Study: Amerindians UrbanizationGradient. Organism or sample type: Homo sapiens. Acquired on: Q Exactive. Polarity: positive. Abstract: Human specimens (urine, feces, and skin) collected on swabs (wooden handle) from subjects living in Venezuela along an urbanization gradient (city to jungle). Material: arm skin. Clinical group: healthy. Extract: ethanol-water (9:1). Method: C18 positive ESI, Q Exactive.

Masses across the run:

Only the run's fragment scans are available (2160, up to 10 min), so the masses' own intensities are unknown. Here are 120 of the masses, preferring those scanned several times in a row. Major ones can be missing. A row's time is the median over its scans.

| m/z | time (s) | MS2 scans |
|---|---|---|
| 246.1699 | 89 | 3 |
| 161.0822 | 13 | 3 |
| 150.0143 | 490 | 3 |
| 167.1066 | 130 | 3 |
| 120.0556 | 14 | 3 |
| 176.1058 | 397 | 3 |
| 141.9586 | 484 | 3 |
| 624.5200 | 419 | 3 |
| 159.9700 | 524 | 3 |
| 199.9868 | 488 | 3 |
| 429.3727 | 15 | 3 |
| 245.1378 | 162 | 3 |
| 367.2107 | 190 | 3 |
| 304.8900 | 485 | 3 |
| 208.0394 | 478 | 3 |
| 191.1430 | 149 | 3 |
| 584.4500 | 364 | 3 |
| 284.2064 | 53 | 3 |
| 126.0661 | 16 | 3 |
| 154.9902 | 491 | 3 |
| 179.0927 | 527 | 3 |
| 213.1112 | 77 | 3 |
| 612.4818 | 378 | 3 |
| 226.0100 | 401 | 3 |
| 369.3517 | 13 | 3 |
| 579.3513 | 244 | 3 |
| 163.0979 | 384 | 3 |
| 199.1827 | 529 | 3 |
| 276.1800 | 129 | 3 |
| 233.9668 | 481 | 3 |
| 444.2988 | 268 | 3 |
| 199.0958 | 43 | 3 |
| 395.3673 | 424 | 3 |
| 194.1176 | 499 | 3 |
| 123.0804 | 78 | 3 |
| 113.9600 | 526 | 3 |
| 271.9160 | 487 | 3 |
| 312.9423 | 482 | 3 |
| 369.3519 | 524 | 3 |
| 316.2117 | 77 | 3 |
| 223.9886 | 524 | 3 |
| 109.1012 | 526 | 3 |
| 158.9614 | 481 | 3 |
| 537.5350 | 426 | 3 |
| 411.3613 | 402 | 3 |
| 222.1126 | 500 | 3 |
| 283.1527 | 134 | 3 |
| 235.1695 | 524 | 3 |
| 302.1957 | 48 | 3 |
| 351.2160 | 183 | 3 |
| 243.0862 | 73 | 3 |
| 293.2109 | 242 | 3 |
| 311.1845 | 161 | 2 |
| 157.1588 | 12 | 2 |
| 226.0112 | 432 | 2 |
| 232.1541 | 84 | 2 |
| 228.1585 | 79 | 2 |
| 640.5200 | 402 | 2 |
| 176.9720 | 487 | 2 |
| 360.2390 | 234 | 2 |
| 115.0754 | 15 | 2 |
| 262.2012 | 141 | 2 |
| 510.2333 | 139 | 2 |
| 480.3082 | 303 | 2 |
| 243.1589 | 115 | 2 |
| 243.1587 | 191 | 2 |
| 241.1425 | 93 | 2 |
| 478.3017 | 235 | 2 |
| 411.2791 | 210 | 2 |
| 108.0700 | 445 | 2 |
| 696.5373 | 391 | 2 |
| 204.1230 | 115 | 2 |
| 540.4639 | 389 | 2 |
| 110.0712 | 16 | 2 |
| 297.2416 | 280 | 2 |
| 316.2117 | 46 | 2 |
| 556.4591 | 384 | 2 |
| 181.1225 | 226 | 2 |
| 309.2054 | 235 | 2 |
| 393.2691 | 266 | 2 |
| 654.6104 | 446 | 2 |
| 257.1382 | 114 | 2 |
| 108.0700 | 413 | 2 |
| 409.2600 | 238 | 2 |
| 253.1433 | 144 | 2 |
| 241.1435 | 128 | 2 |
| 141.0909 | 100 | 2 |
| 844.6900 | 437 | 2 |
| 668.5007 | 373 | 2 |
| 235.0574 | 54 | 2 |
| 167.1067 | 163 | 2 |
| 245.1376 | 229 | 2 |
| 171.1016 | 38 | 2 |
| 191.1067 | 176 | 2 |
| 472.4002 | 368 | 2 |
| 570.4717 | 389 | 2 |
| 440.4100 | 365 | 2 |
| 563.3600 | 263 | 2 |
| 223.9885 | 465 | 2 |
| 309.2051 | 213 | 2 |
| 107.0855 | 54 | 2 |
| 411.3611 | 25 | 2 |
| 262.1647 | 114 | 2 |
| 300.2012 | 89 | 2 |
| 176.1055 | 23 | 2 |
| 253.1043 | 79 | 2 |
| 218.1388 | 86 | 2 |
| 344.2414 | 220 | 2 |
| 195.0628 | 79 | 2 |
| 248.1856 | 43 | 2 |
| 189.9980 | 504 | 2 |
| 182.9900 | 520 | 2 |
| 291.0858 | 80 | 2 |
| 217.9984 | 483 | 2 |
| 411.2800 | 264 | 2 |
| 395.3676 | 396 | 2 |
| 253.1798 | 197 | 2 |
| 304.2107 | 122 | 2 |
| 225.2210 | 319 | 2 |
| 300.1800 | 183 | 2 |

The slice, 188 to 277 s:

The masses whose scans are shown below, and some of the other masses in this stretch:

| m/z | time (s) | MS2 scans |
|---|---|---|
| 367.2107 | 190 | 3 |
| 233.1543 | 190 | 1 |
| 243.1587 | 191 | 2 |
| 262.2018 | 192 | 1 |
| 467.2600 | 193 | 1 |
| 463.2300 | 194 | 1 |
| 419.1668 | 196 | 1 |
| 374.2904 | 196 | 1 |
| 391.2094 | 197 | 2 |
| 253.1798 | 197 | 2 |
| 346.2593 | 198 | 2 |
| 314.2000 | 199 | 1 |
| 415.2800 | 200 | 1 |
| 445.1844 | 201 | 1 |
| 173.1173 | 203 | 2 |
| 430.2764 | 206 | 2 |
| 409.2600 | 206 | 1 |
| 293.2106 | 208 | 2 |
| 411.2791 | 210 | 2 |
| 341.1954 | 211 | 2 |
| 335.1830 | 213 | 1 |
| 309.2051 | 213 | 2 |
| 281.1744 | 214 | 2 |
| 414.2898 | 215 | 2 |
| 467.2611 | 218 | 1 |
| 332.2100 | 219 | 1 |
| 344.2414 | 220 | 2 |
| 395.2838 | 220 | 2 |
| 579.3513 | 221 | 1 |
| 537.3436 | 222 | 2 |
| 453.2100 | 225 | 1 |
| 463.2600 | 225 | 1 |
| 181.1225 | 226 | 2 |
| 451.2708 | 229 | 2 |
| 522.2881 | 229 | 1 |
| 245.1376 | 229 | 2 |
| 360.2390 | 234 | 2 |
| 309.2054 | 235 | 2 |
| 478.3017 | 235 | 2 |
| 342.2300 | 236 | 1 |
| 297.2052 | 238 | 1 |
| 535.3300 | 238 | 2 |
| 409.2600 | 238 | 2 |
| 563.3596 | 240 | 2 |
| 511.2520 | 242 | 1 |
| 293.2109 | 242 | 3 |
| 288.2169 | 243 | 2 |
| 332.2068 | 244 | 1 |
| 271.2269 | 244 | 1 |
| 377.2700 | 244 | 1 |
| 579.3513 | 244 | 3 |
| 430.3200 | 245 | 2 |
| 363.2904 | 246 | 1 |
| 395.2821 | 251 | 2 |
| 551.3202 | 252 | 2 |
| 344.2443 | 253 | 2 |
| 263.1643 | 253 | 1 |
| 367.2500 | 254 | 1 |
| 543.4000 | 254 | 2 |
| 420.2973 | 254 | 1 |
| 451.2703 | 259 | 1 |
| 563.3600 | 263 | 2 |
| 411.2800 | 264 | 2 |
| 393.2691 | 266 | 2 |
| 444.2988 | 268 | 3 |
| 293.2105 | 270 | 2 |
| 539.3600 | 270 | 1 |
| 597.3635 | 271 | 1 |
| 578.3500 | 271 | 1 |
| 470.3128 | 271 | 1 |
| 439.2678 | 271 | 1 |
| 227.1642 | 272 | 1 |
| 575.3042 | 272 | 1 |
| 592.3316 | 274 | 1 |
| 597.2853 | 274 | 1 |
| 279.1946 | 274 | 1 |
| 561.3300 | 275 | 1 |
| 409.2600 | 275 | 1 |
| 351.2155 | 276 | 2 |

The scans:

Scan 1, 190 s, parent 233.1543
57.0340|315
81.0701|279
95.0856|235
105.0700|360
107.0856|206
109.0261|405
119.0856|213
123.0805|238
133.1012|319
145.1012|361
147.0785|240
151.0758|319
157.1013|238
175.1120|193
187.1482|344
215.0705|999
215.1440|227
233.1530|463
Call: The ion is C15H21O2+.
Annotated peaks: 233.1530 = precursor; 215.1440 = C15H19O+ (H2O lost); 187.1482 = C14H19+ (CH2O2 lost); 175.1120 = C12H15O+ (C3H6O lost); 157.1013 = C12H13+ (C3H8O2 lost); 151.0758 = C9H11O2+ (C6H10 lost); 145.1012 = C11H13+ (C4H8O2 lost); 119.0856 = C9H11+; 107.0856 = C8H11+; 105.0700 = C8H9+; 95.0856 = C7H11+; 81.0701 = C6H9+; 57.0340 = C3H5O+

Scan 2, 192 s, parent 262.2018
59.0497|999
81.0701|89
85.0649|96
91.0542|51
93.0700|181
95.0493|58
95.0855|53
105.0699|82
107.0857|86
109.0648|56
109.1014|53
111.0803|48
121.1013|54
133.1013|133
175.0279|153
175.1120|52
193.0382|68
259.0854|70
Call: Best ion formula, uncertain: C13H28NO4+. Another ion of the same compound would help confirm this.
Annotated peaks: 111.0803 = C7H11O+; 109.1014 = C8H13+; 109.0648 = C7H9O+; 107.0857 = C8H11+; 105.0699 = C8H9+; 95.0855 = C7H11+; 95.0493 = C6H7O+; 93.0700 = C7H9+; 91.0542 = C7H7+; 85.0649 = C5H9O+; 81.0701 = C6H9+; 59.0497 = C3H7O+

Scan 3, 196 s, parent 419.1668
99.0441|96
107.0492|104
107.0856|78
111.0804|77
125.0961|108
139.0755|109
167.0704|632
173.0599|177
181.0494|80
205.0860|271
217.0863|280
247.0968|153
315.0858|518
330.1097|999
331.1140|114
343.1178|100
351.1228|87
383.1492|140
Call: Tentatively syringaresinol, COc1cc(C2OCC3C(c4cc(OC)c(O)c(OC)c4)OCC23)cc(OC)c1O (C22H26O8, [M+H]+).
Structure candidates for C22H26O8 [M+H]+, most likely first: 0.53 syringaresinol, COc1cc(C2OCC3C(c4cc(OC)c(O)c(OC)c4)OCC23)cc(OC)c1O; 0.47 something else
Annotated peaks: 383.1492 = C22H23O6+ (2 H2O lost); 351.1228 = C21H19O5+; 343.1178 = C19H19O6+ (C3H8O2 lost); 330.1097 = C18H18O6+•; 315.0858 = C17H15O6+; 247.0968 = C14H15O4+; 217.0863 = C13H13O3+; 205.0860 = C12H13O3+; 181.0494 = C9H9O4+; 173.0599 = C11H9O2+; 167.0704 = C9H11O3+; 139.0755 = C8H11O2+; 111.0804 = C7H11O+; 107.0856 = C8H11+; 107.0492 = C7H7O+; 99.0441 = C5H7O2+

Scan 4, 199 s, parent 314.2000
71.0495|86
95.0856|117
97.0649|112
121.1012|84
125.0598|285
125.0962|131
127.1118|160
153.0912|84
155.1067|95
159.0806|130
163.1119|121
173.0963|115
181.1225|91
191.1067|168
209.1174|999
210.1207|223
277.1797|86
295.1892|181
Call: Small ions: 95.0856 C7H11+, 71.0495 C4H7O+.

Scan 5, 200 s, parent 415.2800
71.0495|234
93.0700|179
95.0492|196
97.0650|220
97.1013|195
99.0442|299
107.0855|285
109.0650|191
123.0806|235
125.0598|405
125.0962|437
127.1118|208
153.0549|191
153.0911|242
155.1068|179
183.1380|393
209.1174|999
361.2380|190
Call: Candidate ion formulas, none certain: C21H39N2O6+, score 0.47; C24H40NaO4+, score 0.17. Small ions: 107.0855 C8H11+, 97.1013 C7H13+, 93.0700 C7H9+, 71.0495 C4H7O+.

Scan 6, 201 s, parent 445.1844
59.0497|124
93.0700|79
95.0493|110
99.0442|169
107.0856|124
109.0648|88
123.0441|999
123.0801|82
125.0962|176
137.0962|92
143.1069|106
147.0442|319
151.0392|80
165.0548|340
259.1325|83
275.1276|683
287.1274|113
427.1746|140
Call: Best ion formula, uncertain: C24H29O8+. This scan alone may not settle the call.
Annotated peaks: 427.1746 = C24H27O7+ (H2O lost); 287.1274 = C17H19O4+; 275.1276 = C16H19O4+; 259.1325 = C16H19O3+; 165.0548 = C9H9O3+; 151.0392 = C8H7O3+; 147.0442 = C9H7O2+; 143.1069 = C8H15O2+; 137.0962 = C9H13O+; 123.0441 = C7H7O2+; 109.0648 = C7H9O+; 107.0856 = C8H11+; 99.0442 = C5H7O2+; 95.0493 = C6H7O+; 93.0700 = C7H9+; 59.0497 = C3H7O+

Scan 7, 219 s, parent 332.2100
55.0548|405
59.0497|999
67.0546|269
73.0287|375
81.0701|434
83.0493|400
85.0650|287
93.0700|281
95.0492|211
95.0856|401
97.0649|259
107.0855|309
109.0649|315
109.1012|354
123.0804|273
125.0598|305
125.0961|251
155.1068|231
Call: Small ions: 109.1012 C8H13+, 107.0855 C8H11+, 95.0856 C7H11+, 93.0700 C7H9+, 85.0650 C5H9O+, 81.0701 C6H9+, 73.0287 C3H5O2+, 67.0546 C5H7+, 59.0497 C3H7O+, 55.0548 C4H7+.

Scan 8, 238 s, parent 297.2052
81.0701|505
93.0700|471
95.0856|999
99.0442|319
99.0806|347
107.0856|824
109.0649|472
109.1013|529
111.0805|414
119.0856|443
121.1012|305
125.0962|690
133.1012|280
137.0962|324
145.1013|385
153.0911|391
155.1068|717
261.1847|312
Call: Best ion formula, uncertain: C17H29O4+.
Annotated peaks: 261.1847 = C17H25O2+ (2 H2O lost); 155.1068 = C9H15O2+; 153.0911 = C9H13O2+; 145.1013 = C11H13+; 137.0962 = C9H13O+; 119.0856 = C9H11+; 111.0805 = C7H11O+; 109.1013 = C8H13+; 109.0649 = C7H9O+; 107.0856 = C8H11+; 99.0806 = C6H11O+; 99.0442 = C5H7O2+; 95.0856 = C7H11+; 93.0700 = C7H9+; 81.0701 = C6H9+

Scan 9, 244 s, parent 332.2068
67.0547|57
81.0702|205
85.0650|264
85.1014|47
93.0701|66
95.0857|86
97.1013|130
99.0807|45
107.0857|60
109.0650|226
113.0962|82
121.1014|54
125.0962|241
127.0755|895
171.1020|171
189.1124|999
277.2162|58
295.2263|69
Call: C16H30NO6+; most likely C16H26O6 as [M+NH4]+. No structure assigned.
Annotated peaks: 189.1124 = C9H17O4+; 171.1020 = C9H15O3+; 127.0755 = C7H11O2+; 113.0962 = C7H13O+; 109.0650 = C7H9O+; 107.0857 = C8H11+; 99.0807 = C6H11O+; 97.1013 = C7H13+; 95.0857 = C7H11+; 93.0701 = C7H9+; 85.1014 = C6H13+; 85.0650 = C5H9O+; 81.0702 = C6H9+; 67.0547 = C5H7+

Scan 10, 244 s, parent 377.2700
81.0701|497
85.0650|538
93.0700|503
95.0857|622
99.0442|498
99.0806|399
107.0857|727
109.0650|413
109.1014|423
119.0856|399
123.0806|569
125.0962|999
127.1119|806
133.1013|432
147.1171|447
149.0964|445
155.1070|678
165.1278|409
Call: Best ion formula, uncertain: C23H37O4+. Another ion of the same compound would help confirm this.
Annotated peaks: 165.1278 = C11H17O+; 155.1070 = C9H15O2+; 147.1171 = C11H15+; 127.1119 = C8H15O+; 119.0856 = C9H11+; 109.1014 = C8H13+; 109.0650 = C7H9O+; 107.0857 = C8H11+; 99.0806 = C6H11O+; 99.0442 = C5H7O2+; 95.0857 = C7H11+; 93.0700 = C7H9+; 85.0650 = C5H9O+; 81.0701 = C6H9+

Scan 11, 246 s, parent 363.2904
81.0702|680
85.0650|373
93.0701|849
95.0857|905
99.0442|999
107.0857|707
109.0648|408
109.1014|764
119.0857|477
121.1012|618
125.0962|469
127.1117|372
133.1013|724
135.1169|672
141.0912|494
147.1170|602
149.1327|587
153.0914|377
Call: Best ion formula, uncertain: C23H39O3+.
Annotated peaks: 153.0914 = C9H13O2+; 149.1327 = C11H17+; 147.1170 = C11H15+; 141.0912 = C8H13O2+; 135.1169 = C10H15+; 127.1117 = C8H15O+; 119.0857 = C9H11+; 109.1014 = C8H13+; 109.0648 = C7H9O+; 107.0857 = C8H11+; 99.0442 = C5H7O2+; 95.0857 = C7H11+; 93.0701 = C7H9+; 85.0650 = C5H9O+; 81.0702 = C6H9+

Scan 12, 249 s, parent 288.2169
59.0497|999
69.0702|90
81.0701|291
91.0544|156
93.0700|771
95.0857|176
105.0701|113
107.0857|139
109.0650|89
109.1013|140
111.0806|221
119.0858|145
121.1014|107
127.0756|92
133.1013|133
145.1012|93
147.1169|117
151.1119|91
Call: The ion is C15H30NO4+.
Annotated peaks: 151.1119 = C10H15O+; 147.1169 = C11H15+; 145.1012 = C11H13+; 127.0756 = C7H11O2+; 119.0858 = C9H11+; 111.0806 = C7H11O+; 109.1013 = C8H13+; 109.0650 = C7H9O+; 107.0857 = C8H11+; 105.0701 = C8H9+; 95.0857 = C7H11+; 93.0700 = C7H9+; 91.0544 = C7H7+; 81.0701 = C6H9+; 69.0702 = C5H9+; 59.0497 = C3H7O+

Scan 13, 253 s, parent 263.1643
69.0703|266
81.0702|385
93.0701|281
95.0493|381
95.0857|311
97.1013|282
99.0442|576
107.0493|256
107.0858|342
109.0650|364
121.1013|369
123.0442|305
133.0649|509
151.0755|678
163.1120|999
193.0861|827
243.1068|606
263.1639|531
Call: The ion is C16H23O3+.
Annotated peaks: 263.1639 = precursor; 193.0861 = C11H13O3+ (C5H10 lost); 163.1120 = C11H15O+; 151.0755 = C9H11O2+; 133.0649 = C9H9O+; 123.0442 = C7H7O2+; 109.0650 = C7H9O+; 107.0858 = C8H11+; 107.0493 = C7H7O+; 99.0442 = C5H7O2+; 97.1013 = C7H13+; 95.0857 = C7H11+; 95.0493 = C6H7O+; 93.0701 = C7H9+; 81.0702 = C6H9+; 69.0703 = C5H9+

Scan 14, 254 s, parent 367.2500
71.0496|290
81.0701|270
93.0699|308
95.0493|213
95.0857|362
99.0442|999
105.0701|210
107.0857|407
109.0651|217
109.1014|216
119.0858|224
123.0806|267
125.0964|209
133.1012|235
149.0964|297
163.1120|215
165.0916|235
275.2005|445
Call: The ion is C21H35O5+.
Annotated peaks: 275.2005 = C18H27O2+ (C3H8O3 lost); 165.0916 = C10H13O2+; 163.1120 = C11H15O+; 119.0858 = C9H11+; 109.1014 = C8H13+; 109.0651 = C7H9O+; 107.0857 = C8H11+; 105.0701 = C8H9+; 99.0442 = C5H7O2+; 95.0857 = C7H11+; 95.0493 = C6H7O+; 93.0699 = C7H9+; 81.0701 = C6H9+; 71.0496 = C4H7O+

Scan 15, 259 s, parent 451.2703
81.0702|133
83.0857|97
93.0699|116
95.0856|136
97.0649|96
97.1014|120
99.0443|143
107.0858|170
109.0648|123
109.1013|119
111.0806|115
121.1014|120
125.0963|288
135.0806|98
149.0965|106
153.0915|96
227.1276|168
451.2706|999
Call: The ion is C25H39O7+.
Annotated peaks: 451.2706 = precursor; 227.1276 = C12H19O4+; 153.0915 = C9H13O2+; 111.0806 = C7H11O+; 109.1013 = C8H13+; 109.0648 = C7H9O+; 107.0858 = C8H11+; 99.0443 = C5H7O2+; 97.1014 = C7H13+; 97.0649 = C6H9O+; 95.0856 = C7H11+; 93.0699 = C7H9+; 83.0857 = C6H11+; 81.0702 = C6H9+

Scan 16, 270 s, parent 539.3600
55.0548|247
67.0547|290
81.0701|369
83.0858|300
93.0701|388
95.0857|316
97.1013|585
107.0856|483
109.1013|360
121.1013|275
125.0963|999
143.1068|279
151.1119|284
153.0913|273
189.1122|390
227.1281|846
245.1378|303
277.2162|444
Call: Best ion formula, uncertain: C30H51O8+.
Annotated peaks: 277.2162 = C18H29O2+; 245.1378 = C12H21O5+; 227.1281 = C12H19O4+; 189.1122 = C9H17O4+; 153.0913 = C9H13O2+; 151.1119 = C10H15O+; 143.1068 = C8H15O2+; 109.1013 = C8H13+; 107.0856 = C8H11+; 97.1013 = C7H13+; 95.0857 = C7H11+; 93.0701 = C7H9+; 83.0858 = C6H11+; 81.0701 = C6H9+; 67.0547 = C5H7+; 55.0548 = C4H7+

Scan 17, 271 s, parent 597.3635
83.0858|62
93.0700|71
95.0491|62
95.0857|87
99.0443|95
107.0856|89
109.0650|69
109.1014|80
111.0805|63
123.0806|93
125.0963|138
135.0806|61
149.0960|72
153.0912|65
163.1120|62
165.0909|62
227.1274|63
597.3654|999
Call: Tentatively Stercobilinogen, CCC1C(=O)NC(Cc2[nH]c(Cc3[nH]c(CC4NC(=O)C(C)C4CC)c(C)c3CCC(=O)O)c(CCC(=O)O)c2C)C1C (C33H48N4O6, [M+H]+). This scan alone may not settle the call.
Structure candidates for C33H48N4O6 [M+H]+, most likely first: 0.66 Stercobilinogen, CCC1C(=O)NC(Cc2[nH]c(Cc3[nH]c(CC4NC(=O)C(C)C4CC)c(C)c3CCC(=O)O)c(CCC(=O)O)c2C)C1C; 0.34 something else
Annotated peaks: 597.3654 = precursor; 227.1274 = C12H19O4+; 165.0909 = C10H13O2+; 163.1120 = C11H15O+; 153.0912 = C9H13O2+; 111.0805 = C7H11O+; 109.1014 = C8H13+; 109.0650 = C7H9O+; 107.0856 = C8H11+; 99.0443 = C5H7O2+; 95.0857 = C7H11+; 95.0491 = C6H7O+; 93.0700 = C7H9+; 83.0858 = C6H11+

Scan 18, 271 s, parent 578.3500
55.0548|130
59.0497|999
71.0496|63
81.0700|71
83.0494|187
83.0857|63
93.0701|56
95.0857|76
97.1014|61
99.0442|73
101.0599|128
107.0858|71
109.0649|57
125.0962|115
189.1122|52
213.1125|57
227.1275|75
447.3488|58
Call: Best ion formula, uncertain: C28H52NO11+.
Annotated peaks: 227.1275 = C12H19O4+; 213.1125 = C11H17O4+; 189.1122 = C9H17O4+; 109.0649 = C7H9O+; 107.0858 = C8H11+; 101.0599 = C5H9O2+; 99.0442 = C5H7O2+; 97.1014 = C7H13+; 95.0857 = C7H11+; 93.0701 = C7H9+; 83.0857 = C6H11+; 83.0494 = C5H7O+; 81.0700 = C6H9+; 71.0496 = C4H7O+; 59.0497 = C3H7O+; 55.0548 = C4H7+

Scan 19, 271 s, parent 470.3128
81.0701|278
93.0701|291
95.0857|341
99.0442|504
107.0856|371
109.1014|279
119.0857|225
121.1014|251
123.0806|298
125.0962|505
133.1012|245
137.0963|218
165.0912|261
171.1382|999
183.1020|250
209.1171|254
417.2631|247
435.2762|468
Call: C25H44NO7+; most likely C25H40O7 as [M+NH4]+. No structure assigned. This scan alone may not settle the call.
Annotated peaks: 435.2762 = C25H39O6+ (H2O + NH3 lost); 417.2631 = C25H37O5+ (2 H2O + NH3 lost); 209.1171 = C12H17O3+; 183.1020 = C10H15O3+; 171.1382 = C10H19O2+; 165.0912 = C10H13O2+; 137.0963 = C9H13O+; 119.0857 = C9H11+; 109.1014 = C8H13+; 107.0856 = C8H11+; 99.0442 = C5H7O2+; 95.0857 = C7H11+; 93.0701 = C7H9+; 81.0701 = C6H9+

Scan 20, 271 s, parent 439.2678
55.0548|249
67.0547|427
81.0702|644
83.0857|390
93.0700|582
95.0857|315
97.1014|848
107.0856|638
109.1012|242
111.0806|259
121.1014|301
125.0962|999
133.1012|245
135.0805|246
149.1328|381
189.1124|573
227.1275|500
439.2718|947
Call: Best ion formula, uncertain: C24H39O7+.
Annotated peaks: 439.2718 = precursor; 227.1275 = C12H19O4+; 189.1124 = C9H17O4+; 149.1328 = C11H17+; 111.0806 = C7H11O+; 109.1012 = C8H13+; 107.0856 = C8H11+; 97.1014 = C7H13+; 95.0857 = C7H11+; 93.0700 = C7H9+; 83.0857 = C6H11+; 81.0702 = C6H9+; 67.0547 = C5H7+; 55.0548 = C4H7+

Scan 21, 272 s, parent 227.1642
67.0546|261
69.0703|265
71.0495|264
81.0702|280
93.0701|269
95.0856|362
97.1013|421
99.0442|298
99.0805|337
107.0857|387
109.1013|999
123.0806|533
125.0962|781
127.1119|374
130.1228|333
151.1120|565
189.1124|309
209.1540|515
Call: C13H23O3+; most likely C13H22O3 as [M+H]+. No structure assigned.
Annotated peaks: 209.1540 = C13H21O2+ (H2O lost); 151.1120 = C10H15O+ (C3H8O2 lost); 127.1119 = C8H15O+; 109.1013 = C8H13+; 107.0857 = C8H11+; 99.0805 = C6H11O+; 99.0442 = C5H7O2+; 97.1013 = C7H13+; 95.0856 = C7H11+; 93.0701 = C7H9+; 81.0702 = C6H9+; 71.0495 = C4H7O+; 69.0703 = C5H9+; 67.0546 = C5H7+

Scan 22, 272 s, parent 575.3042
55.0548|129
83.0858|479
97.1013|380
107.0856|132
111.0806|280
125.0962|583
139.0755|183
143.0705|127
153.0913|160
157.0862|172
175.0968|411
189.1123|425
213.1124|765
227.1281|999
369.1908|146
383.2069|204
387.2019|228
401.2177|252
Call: Best ion formula, uncertain: C28H47O12+.
Annotated peaks: 401.2177 = C20H33O8+; 387.2019 = C19H31O8+; 383.2069 = C20H31O7+; 369.1908 = C19H29O7+; 227.1281 = C12H19O4+; 213.1124 = C11H17O4+; 189.1123 = C9H17O4+; 175.0968 = C8H15O4+; 157.0862 = C8H13O3+; 153.0913 = C9H13O2+; 143.0705 = C7H11O3+; 139.0755 = C8H11O2+; 111.0806 = C7H11O+; 107.0856 = C8H11+; 97.1013 = C7H13+; 83.0858 = C6H11+; 55.0548 = C4H7+

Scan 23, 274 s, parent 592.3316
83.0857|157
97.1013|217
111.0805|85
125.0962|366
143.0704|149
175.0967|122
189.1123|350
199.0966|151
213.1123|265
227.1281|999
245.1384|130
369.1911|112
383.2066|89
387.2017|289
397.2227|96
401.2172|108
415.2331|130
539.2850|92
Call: Best ion formula, uncertain: C28H50NO12+.
Annotated peaks: 539.2850 = C28H43O10+ (2 H2O + NH3 lost); 415.2331 = C21H35O8+; 401.2172 = C20H33O8+; 397.2227 = C21H33O7+; 387.2017 = C19H31O8+; 383.2066 = C20H31O7+; 369.1911 = C19H29O7+; 245.1384 = C12H21O5+; 227.1281 = C12H19O4+; 213.1123 = C11H17O4+; 199.0966 = C10H15O4+; 189.1123 = C9H17O4+; 175.0967 = C8H15O4+; 143.0704 = C7H11O3+; 111.0805 = C7H11O+; 97.1013 = C7H13+; 83.0857 = C6H11+

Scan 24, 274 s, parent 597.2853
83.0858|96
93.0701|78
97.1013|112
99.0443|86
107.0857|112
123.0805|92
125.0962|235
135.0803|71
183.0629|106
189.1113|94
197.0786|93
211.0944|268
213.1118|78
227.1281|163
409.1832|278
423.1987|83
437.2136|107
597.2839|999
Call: Candidate ion formulas, none certain: C28H46NaO12+, score 0.10. Small ions: 107.0857 C8H11+, 97.1013 C7H13+, 93.0701 C7H9+, 83.0858 C6H11+.

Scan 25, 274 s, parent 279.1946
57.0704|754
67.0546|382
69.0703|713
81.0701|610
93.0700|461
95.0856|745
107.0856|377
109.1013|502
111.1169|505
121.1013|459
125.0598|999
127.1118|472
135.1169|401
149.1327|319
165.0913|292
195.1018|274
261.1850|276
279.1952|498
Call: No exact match. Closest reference: FA 18:4 ([M+H]+ 277.2162), shifted by +1.9793 (+O -CH2). That gives C17H26O3 ([M+H]+). The link is tentative.
Annotated peaks: 279.1952 = precursor; 261.1850 = C17H25O2+ (H2O lost); 165.0913 = C10H13O2+; 149.1327 = C11H17+; 135.1169 = C10H15+; 125.0598 = C7H9O2+; 109.1013 = C8H13+; 107.0856 = C8H11+; 95.0856 = C7H11+; 93.0700 = C7H9+; 81.0701 = C6H9+; 69.0703 = C5H9+; 67.0546 = C5H7+; 57.0704 = C4H9+

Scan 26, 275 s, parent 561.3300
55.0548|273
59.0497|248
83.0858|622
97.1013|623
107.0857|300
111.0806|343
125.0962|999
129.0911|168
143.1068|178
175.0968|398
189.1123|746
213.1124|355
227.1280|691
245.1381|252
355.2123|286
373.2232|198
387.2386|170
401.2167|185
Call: Best ion formula, uncertain: C28H49O11+.
Annotated peaks: 401.2167 = C20H33O8+; 387.2386 = C20H35O7+; 373.2232 = C19H33O7+; 355.2123 = C19H31O6+; 245.1381 = C12H21O5+; 227.1280 = C12H19O4+; 213.1124 = C11H17O4+; 189.1123 = C9H17O4+; 175.0968 = C8H15O4+; 143.1068 = C8H15O2+; 129.0911 = C7H13O2+; 111.0806 = C7H11O+; 107.0857 = C8H11+; 97.1013 = C7H13+; 83.0858 = C6H11+; 59.0497 = C3H7O+; 55.0548 = C4H7+

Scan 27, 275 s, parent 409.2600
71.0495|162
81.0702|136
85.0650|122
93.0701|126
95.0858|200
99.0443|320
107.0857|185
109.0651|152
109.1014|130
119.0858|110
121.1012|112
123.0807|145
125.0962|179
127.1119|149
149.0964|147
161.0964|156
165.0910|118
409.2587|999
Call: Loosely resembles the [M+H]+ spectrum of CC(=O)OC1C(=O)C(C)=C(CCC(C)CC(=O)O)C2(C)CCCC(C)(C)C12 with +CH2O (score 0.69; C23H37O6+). Candidate ion formulas, none certain: C23H37O6+, score 0.56; C24H33N4O2+, score 0.13. The first would be C23H36O6 as [M+H]+. Under C23H37O6+: peaks explained: 165.0910 C10H13O2+, 161.0964 C11H13O+, 127.1119 C8H15O+, 119.0858 C9H11+, 109.1014 C8H13+, 109.0651 C7H9O+, 107.0857 C8H11+, 99.0443 C5H7O2+, 95.0858 C7H11+, 93.0701 C7H9+, 85.0650 C5H9O+, 81.0702 C6H9+, 71.0495 C4H7O+.

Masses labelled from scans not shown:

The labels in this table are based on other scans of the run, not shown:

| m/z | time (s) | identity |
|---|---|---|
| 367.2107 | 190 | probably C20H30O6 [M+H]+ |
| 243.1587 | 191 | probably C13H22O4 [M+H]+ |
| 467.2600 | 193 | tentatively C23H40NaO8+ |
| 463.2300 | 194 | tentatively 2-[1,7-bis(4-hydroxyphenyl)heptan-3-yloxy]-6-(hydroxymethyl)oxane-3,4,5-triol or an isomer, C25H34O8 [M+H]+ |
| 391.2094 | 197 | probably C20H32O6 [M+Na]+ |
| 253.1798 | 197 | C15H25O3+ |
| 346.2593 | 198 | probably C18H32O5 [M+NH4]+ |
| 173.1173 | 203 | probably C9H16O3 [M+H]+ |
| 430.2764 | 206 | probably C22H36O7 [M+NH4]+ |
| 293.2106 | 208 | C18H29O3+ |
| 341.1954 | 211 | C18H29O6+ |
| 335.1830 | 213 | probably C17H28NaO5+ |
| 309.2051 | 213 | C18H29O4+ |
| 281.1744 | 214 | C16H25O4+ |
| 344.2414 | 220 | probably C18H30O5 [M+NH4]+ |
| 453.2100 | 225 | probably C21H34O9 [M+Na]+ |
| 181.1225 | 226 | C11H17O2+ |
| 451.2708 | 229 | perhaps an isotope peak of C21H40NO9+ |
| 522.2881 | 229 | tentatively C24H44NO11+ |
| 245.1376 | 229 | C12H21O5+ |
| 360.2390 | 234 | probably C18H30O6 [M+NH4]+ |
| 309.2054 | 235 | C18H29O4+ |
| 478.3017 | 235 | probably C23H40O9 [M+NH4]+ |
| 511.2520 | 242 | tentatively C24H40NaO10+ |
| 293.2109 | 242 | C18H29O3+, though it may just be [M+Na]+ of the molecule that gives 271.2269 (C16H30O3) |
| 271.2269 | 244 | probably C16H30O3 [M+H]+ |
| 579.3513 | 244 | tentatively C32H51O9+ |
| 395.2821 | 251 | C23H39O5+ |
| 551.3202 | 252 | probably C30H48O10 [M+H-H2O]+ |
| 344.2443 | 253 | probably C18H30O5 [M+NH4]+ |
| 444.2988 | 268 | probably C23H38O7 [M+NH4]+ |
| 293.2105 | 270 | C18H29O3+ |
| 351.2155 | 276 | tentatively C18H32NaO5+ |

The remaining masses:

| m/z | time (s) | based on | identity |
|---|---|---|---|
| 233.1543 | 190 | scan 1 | C15H21O2+ |
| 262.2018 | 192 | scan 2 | tentatively C13H28NO4+ |
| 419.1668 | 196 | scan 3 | tentatively syringaresinol, C22H26O8 [M+H]+ |
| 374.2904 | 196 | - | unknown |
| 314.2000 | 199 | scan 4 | unknown |
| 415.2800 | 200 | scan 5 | unknown |
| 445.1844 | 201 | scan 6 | tentatively C24H29O8+ |
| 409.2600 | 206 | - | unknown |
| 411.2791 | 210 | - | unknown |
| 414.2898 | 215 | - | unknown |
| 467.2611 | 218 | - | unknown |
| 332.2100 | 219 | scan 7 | unknown |
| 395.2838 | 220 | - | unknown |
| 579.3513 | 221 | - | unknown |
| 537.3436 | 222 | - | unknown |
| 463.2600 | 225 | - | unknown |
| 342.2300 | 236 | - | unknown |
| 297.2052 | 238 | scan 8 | tentatively C17H29O4+ |
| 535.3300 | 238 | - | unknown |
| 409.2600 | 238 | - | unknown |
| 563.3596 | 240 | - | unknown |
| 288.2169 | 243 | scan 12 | C15H30NO4+ |
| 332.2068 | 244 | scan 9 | probably C16H26O6 [M+NH4]+ |
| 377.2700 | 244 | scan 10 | tentatively C23H37O4+ |
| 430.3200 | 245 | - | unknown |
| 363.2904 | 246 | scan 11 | tentatively C23H39O3+ |
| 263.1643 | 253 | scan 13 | C16H23O3+ |
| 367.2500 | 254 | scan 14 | C21H35O5+ |
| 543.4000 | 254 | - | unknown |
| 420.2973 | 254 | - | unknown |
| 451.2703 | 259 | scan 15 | C25H39O7+ |
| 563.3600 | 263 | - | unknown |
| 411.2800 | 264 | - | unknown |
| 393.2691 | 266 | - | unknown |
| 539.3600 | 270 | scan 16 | tentatively C30H51O8+ |
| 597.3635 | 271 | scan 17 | tentatively Stercobilinogen, C33H48N4O6 [M+H]+ |
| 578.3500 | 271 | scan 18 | tentatively C28H52NO11+ |
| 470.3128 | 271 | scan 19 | probably C25H40O7 [M+NH4]+ |
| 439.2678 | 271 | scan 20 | tentatively C24H39O7+ |
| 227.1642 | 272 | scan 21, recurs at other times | probably C13H22O3 [M+H]+ (perhaps background, or a peak's tail) |
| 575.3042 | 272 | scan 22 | tentatively C28H47O12+ |
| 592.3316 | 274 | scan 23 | tentatively C28H50NO12+ |
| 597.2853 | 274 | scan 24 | unknown |
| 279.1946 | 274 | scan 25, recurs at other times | probably C17H26O3 [M+H]+ (perhaps background, or a peak's tail) |
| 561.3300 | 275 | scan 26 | tentatively C28H49O11+ |
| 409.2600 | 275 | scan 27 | unknown |